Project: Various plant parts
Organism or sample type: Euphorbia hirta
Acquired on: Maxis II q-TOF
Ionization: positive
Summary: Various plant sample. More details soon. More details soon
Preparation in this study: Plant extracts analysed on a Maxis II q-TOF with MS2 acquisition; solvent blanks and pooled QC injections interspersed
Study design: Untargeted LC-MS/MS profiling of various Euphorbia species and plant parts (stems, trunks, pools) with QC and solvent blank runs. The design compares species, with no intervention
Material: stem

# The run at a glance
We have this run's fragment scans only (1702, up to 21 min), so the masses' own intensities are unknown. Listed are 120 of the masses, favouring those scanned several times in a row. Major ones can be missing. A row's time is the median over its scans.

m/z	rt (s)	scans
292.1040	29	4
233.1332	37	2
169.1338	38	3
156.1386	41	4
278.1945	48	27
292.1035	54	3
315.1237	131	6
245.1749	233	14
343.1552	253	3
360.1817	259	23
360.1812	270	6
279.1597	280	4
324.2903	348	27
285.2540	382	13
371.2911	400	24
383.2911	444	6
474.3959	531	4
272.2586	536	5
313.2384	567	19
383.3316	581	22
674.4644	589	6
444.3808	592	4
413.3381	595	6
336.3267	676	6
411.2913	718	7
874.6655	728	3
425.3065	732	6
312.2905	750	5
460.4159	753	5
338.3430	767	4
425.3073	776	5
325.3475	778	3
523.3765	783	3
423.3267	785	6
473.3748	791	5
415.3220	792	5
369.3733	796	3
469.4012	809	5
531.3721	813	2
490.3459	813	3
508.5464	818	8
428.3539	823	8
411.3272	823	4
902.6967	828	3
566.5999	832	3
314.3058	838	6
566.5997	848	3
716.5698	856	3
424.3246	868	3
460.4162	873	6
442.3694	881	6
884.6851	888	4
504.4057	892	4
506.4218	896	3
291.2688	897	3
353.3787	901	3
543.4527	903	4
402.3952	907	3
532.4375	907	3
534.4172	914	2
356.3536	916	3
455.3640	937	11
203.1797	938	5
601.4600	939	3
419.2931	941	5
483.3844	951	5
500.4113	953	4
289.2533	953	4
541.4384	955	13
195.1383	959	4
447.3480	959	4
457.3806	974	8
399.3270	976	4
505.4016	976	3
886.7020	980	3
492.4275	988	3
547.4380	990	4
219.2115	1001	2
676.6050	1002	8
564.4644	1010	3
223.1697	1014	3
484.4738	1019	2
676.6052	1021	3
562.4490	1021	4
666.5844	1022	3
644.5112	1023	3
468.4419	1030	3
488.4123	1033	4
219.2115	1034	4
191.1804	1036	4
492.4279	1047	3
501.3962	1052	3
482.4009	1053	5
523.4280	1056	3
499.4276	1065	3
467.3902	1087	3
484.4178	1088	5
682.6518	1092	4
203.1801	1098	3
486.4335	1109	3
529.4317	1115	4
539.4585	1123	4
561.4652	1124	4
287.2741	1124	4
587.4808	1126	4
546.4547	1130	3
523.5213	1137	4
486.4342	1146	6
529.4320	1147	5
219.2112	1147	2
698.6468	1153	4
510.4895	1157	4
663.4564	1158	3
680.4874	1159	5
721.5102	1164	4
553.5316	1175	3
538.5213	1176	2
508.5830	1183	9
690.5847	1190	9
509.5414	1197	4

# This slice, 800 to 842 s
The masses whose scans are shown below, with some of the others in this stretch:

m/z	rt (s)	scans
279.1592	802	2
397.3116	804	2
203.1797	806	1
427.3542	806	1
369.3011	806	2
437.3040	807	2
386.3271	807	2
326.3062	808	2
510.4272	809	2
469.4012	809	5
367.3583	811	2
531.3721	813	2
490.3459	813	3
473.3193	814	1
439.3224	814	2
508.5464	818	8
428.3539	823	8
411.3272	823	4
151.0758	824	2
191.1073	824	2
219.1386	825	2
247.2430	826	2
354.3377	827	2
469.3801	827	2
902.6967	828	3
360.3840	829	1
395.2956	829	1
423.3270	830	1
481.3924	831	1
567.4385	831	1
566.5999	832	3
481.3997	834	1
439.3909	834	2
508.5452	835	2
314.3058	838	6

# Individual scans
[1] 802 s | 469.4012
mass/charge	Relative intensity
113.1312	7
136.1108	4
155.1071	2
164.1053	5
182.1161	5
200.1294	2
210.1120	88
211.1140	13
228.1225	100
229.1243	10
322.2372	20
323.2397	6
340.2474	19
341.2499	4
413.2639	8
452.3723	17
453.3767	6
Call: Best ion formula, uncertain: C27H53N2O4+.
Assigned peaks: 113.1312: C8H17+; 136.1108: C9H14N+; 164.1053: C10H14NO+; 182.1161: C10H16NO2+; 210.1120: C11H16NO3+; 228.1225: C11H18NO4+; 340.2474: C19H34NO4+; 452.3723: C27H50NO4+ (loss of NH3)

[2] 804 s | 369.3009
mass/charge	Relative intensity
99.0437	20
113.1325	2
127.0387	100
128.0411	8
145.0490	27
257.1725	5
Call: Ion C22H41O4+, likely [M+H]+ of C22H40O4; structure open.
Assigned peaks: 99.0437: C5H7O2+; 127.0387: C6H7O3+; 145.0490: C6H9O4+; 257.1725: C14H25O4+

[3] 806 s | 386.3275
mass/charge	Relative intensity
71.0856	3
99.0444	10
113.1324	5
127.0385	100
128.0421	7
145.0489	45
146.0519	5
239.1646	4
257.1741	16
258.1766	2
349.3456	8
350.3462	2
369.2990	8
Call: Elutes with scan 2, and together they fit one molecule, C22H40O4, as [M+H]+ there and [M+NH4]+ here. That would make the ion C22H44NO4+.
Assigned peaks: 99.0444: C5H7O2+; 113.1324: C8H17+; 127.0385: C6H7O3+; 145.0489: C6H9O4+; 257.1741: C14H25O4+; 369.2990: C22H41O4+ (loss of NH3)

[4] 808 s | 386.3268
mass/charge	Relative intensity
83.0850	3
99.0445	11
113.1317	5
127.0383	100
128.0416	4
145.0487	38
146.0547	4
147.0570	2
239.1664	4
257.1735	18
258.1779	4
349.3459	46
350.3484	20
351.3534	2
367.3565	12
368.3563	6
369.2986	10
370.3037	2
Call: Elutes with scan 2, and together they fit one molecule, C22H40O4, as [M+H]+ there and [M+NH4]+ here. That would make the ion C22H44NO4+.
Assigned peaks: 99.0445: C5H7O2+; 113.1317: C8H17+; 127.0383: C6H7O3+; 145.0487: C6H9O4+; 257.1735: C14H25O4+; 369.2986: C22H41O4+ (loss of NH3)

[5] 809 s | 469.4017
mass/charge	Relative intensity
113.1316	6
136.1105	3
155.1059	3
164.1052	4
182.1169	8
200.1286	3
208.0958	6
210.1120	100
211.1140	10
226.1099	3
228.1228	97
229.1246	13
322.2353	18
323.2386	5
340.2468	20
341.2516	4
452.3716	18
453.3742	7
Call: Best ion formula, uncertain: C27H53N2O4+.
Assigned peaks: 113.1316: C8H17+; 182.1169: C10H16NO2+; 208.0958: C11H14NO3+; 210.1120: C11H16NO3+; 228.1228: C11H18NO4+; 340.2468: C19H34NO4+; 452.3716: C27H50NO4+ (loss of NH3)

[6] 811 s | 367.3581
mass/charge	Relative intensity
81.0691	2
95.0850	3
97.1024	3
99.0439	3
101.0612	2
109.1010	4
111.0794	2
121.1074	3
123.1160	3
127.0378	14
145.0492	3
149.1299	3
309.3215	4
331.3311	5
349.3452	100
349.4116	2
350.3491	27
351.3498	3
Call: Ion C24H47O2+, likely [M+H]+ of C24H46O2; structure open.
Assigned peaks: 109.1010: C8H13+; 349.3452: C24H45O+ (loss of H2O)

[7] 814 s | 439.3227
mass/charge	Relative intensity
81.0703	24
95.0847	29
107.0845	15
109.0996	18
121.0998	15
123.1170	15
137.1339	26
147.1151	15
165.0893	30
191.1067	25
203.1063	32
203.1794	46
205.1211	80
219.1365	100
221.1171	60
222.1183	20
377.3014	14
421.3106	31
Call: Composition C29H43O3+; not identified further.
Assigned peaks: 81.0703: C6H9+; 95.0847: C7H11+; 107.0845: C8H11+; 121.0998: C9H13+; 123.1170: C9H15+; 165.0893: C10H13O2+; 191.1067: C12H15O2+; 203.1063: C13H15O2+; 203.1794: C15H23+; 205.1211: C13H17O2+; 219.1365: C14H19O2+; 221.1171: C13H17O3+; 421.3106: C29H41O2+ (loss of H2O)

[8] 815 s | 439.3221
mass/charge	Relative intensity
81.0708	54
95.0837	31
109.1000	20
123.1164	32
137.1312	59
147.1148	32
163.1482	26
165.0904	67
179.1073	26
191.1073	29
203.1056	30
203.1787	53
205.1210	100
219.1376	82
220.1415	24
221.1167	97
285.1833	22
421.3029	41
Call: Composition C29H43O3+; not identified further.
Assigned peaks: 81.0708: C6H9+; 109.1000: C8H13+; 123.1164: C9H15+; 137.1312: C10H17+; 163.1482: C12H19+; 165.0904: C10H13O2+; 179.1073: C11H15O2+; 191.1073: C12H15O2+; 203.1056: C13H15O2+; 203.1787: C15H23+; 205.1210: C13H17O2+; 219.1376: C14H19O2+; 221.1167: C13H17O3+; 285.1833: C19H25O2+

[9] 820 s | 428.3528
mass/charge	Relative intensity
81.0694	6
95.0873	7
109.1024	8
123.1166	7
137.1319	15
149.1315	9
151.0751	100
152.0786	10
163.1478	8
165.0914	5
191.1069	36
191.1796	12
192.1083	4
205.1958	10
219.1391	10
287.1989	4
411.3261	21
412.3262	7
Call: Composition C28H46NO2+; not identified further.
Assigned peaks: 81.0694: C6H9+; 123.1166: C9H15+; 137.1319: C10H17+; 151.0751: C9H11O2+; 163.1478: C12H19+; 165.0914: C10H13O2+; 191.1069: C12H15O2+; 191.1796: C14H23+; 205.1958: C15H25+; 287.1989: C19H27O2+; 411.3261: C28H43O2+ (loss of NH3)

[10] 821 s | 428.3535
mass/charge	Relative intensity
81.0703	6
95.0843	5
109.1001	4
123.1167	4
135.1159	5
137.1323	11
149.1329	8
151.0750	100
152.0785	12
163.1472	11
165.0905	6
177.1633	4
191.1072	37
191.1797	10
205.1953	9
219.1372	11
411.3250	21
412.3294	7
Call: Composition C28H46NO2+; not identified further.
Assigned peaks: 81.0703: C6H9+; 95.0843: C7H11+; 123.1167: C9H15+; 135.1159: C10H15+; 137.1323: C10H17+; 151.0750: C9H11O2+; 163.1472: C12H19+; 165.0905: C10H13O2+; 177.1633: C13H21+; 191.1072: C12H15O2+; 191.1797: C14H23+; 205.1953: C15H25+; 219.1372: C14H19O2+; 411.3250: C28H43O2+ (loss of NH3)

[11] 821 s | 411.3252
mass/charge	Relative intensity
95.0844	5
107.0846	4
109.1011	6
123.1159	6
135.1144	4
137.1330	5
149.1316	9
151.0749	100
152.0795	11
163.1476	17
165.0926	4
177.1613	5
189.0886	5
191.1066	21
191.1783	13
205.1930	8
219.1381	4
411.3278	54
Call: Ion C28H43O2+, likely [M+H]+ of C28H42O2; structure open.
Assigned peaks: 95.0844: C7H11+; 109.1011: C8H13+; 123.1159: C9H15+; 137.1330: C10H17+; 151.0749: C9H11O2+; 163.1476: C12H19+; 191.1066: C12H15O2+; 191.1783: C14H23+; 205.1930: C15H25+; 219.1381: C14H19O2+; 411.3278: precursor
Ranked candidates for C28H42O2 [M+H]+: CC(C=CC=C(C)CCCC(C)C)=CCCC1(C)CCc2c(C)c(O)cc(C)c2O1, p=17%; gamma-Tocotrienol, CC(C)=CCCC(C)=CCCC(C)=CCCC1(C)CCc2cc(O)c(C)c(C)c2O1, p=7%; none of these, p=76%

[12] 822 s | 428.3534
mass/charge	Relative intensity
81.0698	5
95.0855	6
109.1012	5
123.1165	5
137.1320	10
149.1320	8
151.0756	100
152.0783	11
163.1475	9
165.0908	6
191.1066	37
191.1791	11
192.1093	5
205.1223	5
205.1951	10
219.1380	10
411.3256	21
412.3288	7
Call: Appears at about the same time as scan 11, and the two masses fit one molecule, C28H42O2, as [M+H]+ there and [M+NH4]+ here. So this ion is probably C28H46NO2+.
Assigned peaks: 81.0698: C6H9+; 95.0855: C7H11+; 109.1012: C8H13+; 123.1165: C9H15+; 137.1320: C10H17+; 151.0756: C9H11O2+; 163.1475: C12H19+; 165.0908: C10H13O2+; 191.1066: C12H15O2+; 191.1791: C14H23+; 205.1223: C13H17O2+; 205.1951: C15H25+; 219.1380: C14H19O2+; 411.3256: C28H43O2+ (loss of NH3)

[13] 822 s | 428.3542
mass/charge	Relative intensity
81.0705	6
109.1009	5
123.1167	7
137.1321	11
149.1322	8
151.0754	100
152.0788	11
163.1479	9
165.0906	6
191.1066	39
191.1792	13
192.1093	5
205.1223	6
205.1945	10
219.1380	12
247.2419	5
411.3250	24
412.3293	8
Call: Comes out with scan 11, and together they fit one molecule, C28H42O2, as [M+H]+ there and [M+NH4]+ here. The ion is then C28H46NO2+.
Assigned peaks: 81.0705: C6H9+; 109.1009: C8H13+; 123.1167: C9H15+; 137.1321: C10H17+; 151.0754: C9H11O2+; 163.1479: C12H19+; 165.0906: C10H13O2+; 191.1066: C12H15O2+; 191.1792: C14H23+; 205.1223: C13H17O2+; 205.1945: C15H25+; 219.1380: C14H19O2+; 247.2419: C18H31+; 411.3250: C28H43O2+ (loss of NH3)

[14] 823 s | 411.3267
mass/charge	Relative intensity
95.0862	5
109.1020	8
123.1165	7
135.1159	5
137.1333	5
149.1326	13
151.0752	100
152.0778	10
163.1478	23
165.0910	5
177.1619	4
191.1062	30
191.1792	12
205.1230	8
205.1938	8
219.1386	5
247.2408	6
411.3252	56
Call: Composition C28H43O2+; not identified further.
Assigned peaks: 95.0862: C7H11+; 109.1020: C8H13+; 123.1165: C9H15+; 135.1159: C10H15+; 151.0752: C9H11O2+; 163.1478: C12H19+; 165.0910: C10H13O2+; 177.1619: C13H21+; 191.1062: C12H15O2+; 191.1792: C14H23+; 205.1230: C13H17O2+; 205.1938: C15H25+; 219.1386: C14H19O2+; 247.2408: C18H31+; 411.3252: precursor

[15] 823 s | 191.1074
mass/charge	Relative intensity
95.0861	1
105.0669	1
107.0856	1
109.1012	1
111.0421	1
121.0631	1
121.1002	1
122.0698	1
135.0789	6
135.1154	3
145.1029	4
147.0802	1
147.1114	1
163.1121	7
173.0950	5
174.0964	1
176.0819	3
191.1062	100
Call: Composition C12H15O2+; not identified further.
Assigned peaks: 95.0861: C7H11+ (loss of C5H4O2); 107.0856: C8H11+ (loss of C4H4O2); 109.1012: C8H13+ (loss of C4H2O2); 121.1002: C9H13+ (loss of C3H2O2); 135.0789: C9H11O+ (loss of C3H4O); 135.1154: C10H15+ (loss of C2O2); 147.0802: C10H11O+ (loss of C2H4O); 163.1121: C11H15O+ (loss of CO); 173.0950: C12H13O+ (loss of H2O); 176.0819: C11H12O2+•; 191.1062: precursor

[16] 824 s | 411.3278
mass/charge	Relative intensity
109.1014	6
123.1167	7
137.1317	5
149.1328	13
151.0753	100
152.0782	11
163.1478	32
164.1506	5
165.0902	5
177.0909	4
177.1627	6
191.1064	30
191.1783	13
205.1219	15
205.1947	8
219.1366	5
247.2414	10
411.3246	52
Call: Composition C28H43O2+; not identified further.
Assigned peaks: 109.1014: C8H13+; 123.1167: C9H15+; 137.1317: C10H17+; 151.0753: C9H11O2+; 163.1478: C12H19+; 165.0902: C10H13O2+; 177.1627: C13H21+; 191.1064: C12H15O2+; 191.1783: C14H23+; 205.1219: C13H17O2+; 205.1947: C15H25+; 219.1366: C14H19O2+; 247.2414: C18H31+; 411.3246: precursor

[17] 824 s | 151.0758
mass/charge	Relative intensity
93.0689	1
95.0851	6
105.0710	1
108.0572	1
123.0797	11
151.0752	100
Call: Composition C9H11O2+; not identified further.
Assigned peaks: 93.0689: C7H9+ (loss of C2H2O2); 95.0851: C7H11+ (loss of C2O2); 108.0572: C7H8O+•; 123.0797: C8H11O+ (loss of CO); 151.0752: precursor

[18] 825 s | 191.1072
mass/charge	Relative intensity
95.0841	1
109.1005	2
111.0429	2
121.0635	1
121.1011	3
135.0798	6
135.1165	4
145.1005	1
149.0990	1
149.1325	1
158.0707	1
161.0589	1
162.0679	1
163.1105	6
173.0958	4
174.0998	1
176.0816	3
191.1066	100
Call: Composition C12H15O2+; not identified further.
Assigned peaks: 95.0841: C7H11+ (loss of C5H4O2); 109.1005: C8H13+ (loss of C4H2O2); 111.0429: C6H7O2+ (loss of C6H8); 121.0635: C8H9O+ (loss of C4H6O); 121.1011: C9H13+ (loss of C3H2O2); 135.0798: C9H11O+ (loss of C3H4O); 135.1165: C10H15+ (loss of C2O2); 145.1005: C11H13+ (loss of CH2O2); 161.0589: C10H9O2+ (loss of C2H6); 163.1105: C11H15O+ (loss of CO); 173.0958: C12H13O+ (loss of H2O); 176.0816: C11H12O2+•; 191.1066: precursor

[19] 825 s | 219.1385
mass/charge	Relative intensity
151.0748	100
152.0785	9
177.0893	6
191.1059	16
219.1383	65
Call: Composition C14H19O2+; not identified further. Class: Benzopyrans.
Assigned peaks: 151.0748: C9H11O2+ (loss of C5H8); 177.0893: C11H13O2+ (loss of C3H6); 191.1059: C12H15O2+ (loss of C2H4); 219.1383: precursor
Ranked candidates: Cc1cc2c(c(C)c1O)CCC1(CCC1)O2 as [M+H]+, p=12%; 2-(2-hydroxyethyl)-2,5,8-trimethyl-3,4-dihydrochromen-6-ol, Cc1cc(O)c(C)c2c1OC(C)(CCO)CC2 as [M+H-H2O]+, p=11%; 2-(2-hydroxyethyl)-2,5,7-trimethyl-3,4-dihydrochromen-6-ol, Cc1cc2c(c(C)c1O)CCC(C)(CCO)O2 as [M+H-H2O]+, p=6%; Cc1c(O)cc2c(c1C)OC1(CCC1)CC2 as [M+H]+, p=5%; 2-(2-hydroxyethyl)-2,7,8-trimethyl-3,4-dihydrochromen-6-ol, Cc1c(O)cc2c(c1C)OC(C)(CCO)CC2 as [M+H-H2O]+, p=3%; none of these, p=63%

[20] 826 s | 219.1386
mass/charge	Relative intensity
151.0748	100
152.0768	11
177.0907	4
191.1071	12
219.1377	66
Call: Composition C14H19O2+; not identified further.
Assigned peaks: 151.0748: C9H11O2+ (loss of C5H8); 177.0907: C11H13O2+ (loss of C3H6); 191.1071: C12H15O2+ (loss of C2H4); 219.1377: precursor
Ranked candidates: Cc1cc2c(c(C)c1O)CCC1(CCC1)O2 as [M+H]+, p=12%; 2-(2-hydroxyethyl)-2,5,8-trimethyl-3,4-dihydrochromen-6-ol, Cc1cc(O)c(C)c2c1OC(C)(CCO)CC2 as [M+H-H2O]+, p=11%; 2-(2-hydroxyethyl)-2,5,7-trimethyl-3,4-dihydrochromen-6-ol, Cc1cc2c(c(C)c1O)CCC(C)(CCO)O2 as [M+H-H2O]+, p=6%; Cc1c(O)cc2c(c1C)OC1(CCC1)CC2 as [M+H]+, p=5%; 2-(2-hydroxyethyl)-2,7,8-trimethyl-3,4-dihydrochromen-6-ol, Cc1c(O)cc2c(c1C)OC(C)(CCO)CC2 as [M+H-H2O]+, p=3%; none of these, p=63%

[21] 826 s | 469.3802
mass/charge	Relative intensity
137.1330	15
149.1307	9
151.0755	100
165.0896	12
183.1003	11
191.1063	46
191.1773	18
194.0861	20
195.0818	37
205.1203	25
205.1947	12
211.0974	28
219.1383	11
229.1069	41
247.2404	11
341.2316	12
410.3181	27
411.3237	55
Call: Composition C30H49N2O2+; not identified further. Another ion of the same compound would help confirm this.
Assigned peaks: 137.1330: C10H17+; 151.0755: C9H11O2+; 165.0896: C10H13O2+; 191.1063: C12H15O2+; 205.1203: C13H17O2+; 205.1947: C15H25+; 211.0974: C14H13NO+•; 219.1383: C14H19O2+; 247.2404: C18H31+; 341.2316: C22H31NO2+•; 410.3181: C28H42O2+•; 411.3237: C28H43O2+ (loss of C2H6N2)

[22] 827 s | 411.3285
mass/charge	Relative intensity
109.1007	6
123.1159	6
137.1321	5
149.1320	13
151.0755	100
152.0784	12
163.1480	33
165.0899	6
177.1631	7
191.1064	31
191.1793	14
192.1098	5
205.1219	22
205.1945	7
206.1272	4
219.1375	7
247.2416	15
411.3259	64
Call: Composition C28H43O2+; not identified further.
Assigned peaks: 109.1007: C8H13+; 123.1159: C9H15+; 137.1321: C10H17+; 151.0755: C9H11O2+; 163.1480: C12H19+; 165.0899: C10H13O2+; 177.1631: C13H21+; 191.1064: C12H15O2+; 191.1793: C14H23+; 205.1219: C13H17O2+; 205.1945: C15H25+; 219.1375: C14H19O2+; 247.2416: C18H31+; 411.3259: precursor

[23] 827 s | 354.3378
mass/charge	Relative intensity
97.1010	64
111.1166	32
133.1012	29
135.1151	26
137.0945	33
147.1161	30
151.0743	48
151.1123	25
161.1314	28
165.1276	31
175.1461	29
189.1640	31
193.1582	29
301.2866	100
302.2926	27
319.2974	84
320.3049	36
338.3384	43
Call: Formula C22H43NO2 ([M+H]+), rings plus double bonds: 2. No structure assigned.
Assigned peaks: 97.1010: C7H13+; 111.1166: C8H15+; 133.1012: C10H13+; 137.0945: C9H13O+; 147.1161: C11H15+; 151.1123: C10H15O+; 161.1314: C12H17+; 165.1276: C11H17O+; 189.1640: C14H21+; 193.1582: C13H21O+; 301.2866: C22H37+ (loss of 2 H2O + NH3); 319.2974: C22H39O+ (loss of H2O + NH3)

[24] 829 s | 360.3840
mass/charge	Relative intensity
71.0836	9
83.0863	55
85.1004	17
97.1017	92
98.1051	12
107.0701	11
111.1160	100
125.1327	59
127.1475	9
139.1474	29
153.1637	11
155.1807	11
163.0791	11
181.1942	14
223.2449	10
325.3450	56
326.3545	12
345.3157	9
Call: Ion C22H50NO2+, likely [M+NH4]+ of C22H46O2; structure open.
Assigned peaks: 83.0863: C6H11+; 85.1004: C6H13+; 97.1017: C7H13+; 111.1160: C8H15+; 125.1327: C9H17+; 127.1475: C9H19+; 139.1474: C10H19+; 153.1637: C11H21+; 181.1942: C13H25+; 325.3450: C22H45O+ (loss of H2O + NH3)

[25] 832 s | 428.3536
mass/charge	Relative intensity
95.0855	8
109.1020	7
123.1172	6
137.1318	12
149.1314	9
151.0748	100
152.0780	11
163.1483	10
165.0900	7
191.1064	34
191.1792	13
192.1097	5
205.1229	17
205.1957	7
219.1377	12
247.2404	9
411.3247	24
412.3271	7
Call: Appears at about the same time as scan 11, and together they fit one molecule, C28H42O2, as [M+H]+ there and [M+NH4]+ here. That would make the ion C28H46NO2+.
Assigned peaks: 95.0855: C7H11+; 109.1020: C8H13+; 123.1172: C9H15+; 137.1318: C10H17+; 151.0748: C9H11O2+; 163.1483: C12H19+; 165.0900: C10H13O2+; 191.1064: C12H15O2+; 191.1792: C14H23+; 205.1229: C13H17O2+; 205.1957: C15H25+; 219.1377: C14H19O2+; 247.2404: C18H31+; 411.3247: C28H43O2+ (loss of NH3)

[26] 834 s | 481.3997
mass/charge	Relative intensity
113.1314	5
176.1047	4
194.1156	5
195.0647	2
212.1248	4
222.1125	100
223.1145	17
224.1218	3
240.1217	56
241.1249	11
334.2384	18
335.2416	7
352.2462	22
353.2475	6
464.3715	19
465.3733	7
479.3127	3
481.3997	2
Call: Ion C28H53N2O4+, likely [M+NH4]+ of C28H49NO4; structure open.
Assigned peaks: 113.1314: C8H17+; 194.1156: C11H16NO2+; 222.1125: C12H16NO3+; 240.1217: C12H18NO4+; 352.2462: C20H34NO4+; 464.3715: C28H50NO4+ (loss of NH3); 481.3997: precursor

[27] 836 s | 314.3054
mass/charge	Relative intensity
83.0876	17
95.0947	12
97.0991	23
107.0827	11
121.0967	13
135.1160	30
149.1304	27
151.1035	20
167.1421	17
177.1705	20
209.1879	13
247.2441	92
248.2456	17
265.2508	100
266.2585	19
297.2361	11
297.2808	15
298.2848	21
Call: Probably FA 18:1 methyl ester, C19H36O2, as [M+NH4]+.

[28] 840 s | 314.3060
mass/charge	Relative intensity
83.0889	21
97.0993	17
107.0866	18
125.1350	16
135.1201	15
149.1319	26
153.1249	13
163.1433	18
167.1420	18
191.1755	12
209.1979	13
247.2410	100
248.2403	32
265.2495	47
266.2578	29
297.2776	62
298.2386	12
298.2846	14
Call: Tentatively the lipid FA 18:1 methyl ester (C19H36O2, [M+NH4]+).
Assigned peaks: 167.1420: C11H19O+; 247.2410: C18H31+; 297.2776: C19H37O2+ (loss of NH3)

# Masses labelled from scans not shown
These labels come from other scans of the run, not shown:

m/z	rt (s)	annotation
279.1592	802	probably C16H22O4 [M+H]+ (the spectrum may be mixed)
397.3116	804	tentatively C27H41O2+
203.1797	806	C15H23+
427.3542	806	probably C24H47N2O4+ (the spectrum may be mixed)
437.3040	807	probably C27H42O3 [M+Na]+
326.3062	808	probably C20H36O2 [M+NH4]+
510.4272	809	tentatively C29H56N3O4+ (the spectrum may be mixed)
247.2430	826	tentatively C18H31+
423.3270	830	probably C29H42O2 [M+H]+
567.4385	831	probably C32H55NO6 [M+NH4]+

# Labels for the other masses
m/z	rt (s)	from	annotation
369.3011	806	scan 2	probably C22H40O4 [M+H]+
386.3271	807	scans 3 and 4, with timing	probably [M+NH4]+ of the molecule that gives 369.3011 (C22H40O4)
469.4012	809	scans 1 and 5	tentatively C27H53N2O4+
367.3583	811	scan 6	probably C24H46O2 [M+H]+
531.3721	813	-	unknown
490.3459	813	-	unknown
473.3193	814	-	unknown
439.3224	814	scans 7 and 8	C29H43O3+
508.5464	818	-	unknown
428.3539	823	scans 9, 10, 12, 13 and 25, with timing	probably [M+NH4]+ of the molecule that gives 411.3272 (C28H42O2)
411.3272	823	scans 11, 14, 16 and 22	probably C28H42O2 [M+H]+
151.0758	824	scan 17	C9H11O2+
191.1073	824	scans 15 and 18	C12H15O2+
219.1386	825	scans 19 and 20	C14H19O2+
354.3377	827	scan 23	probably C22H43NO2 [M+H]+
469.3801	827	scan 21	probably C30H49N2O2+
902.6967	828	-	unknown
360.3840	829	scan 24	probably C22H46O2 [M+NH4]+
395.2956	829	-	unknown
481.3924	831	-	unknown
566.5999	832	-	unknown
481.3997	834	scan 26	probably C28H49NO4 [M+NH4]+
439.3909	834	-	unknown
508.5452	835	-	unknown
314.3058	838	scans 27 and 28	likely FA 18:1 methyl ester, C19H36O2 [M+NH4]+

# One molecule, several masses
- At 806 s, 2 masses probably come from one molecule, C22H40O4: 369.3011 [M+H]+ and 386.3271 [M+NH4]+.
- At 823 s, 2 masses probably come from one molecule, C28H42O2: 411.3272 [M+H]+ and 428.3539 [M+NH4]+.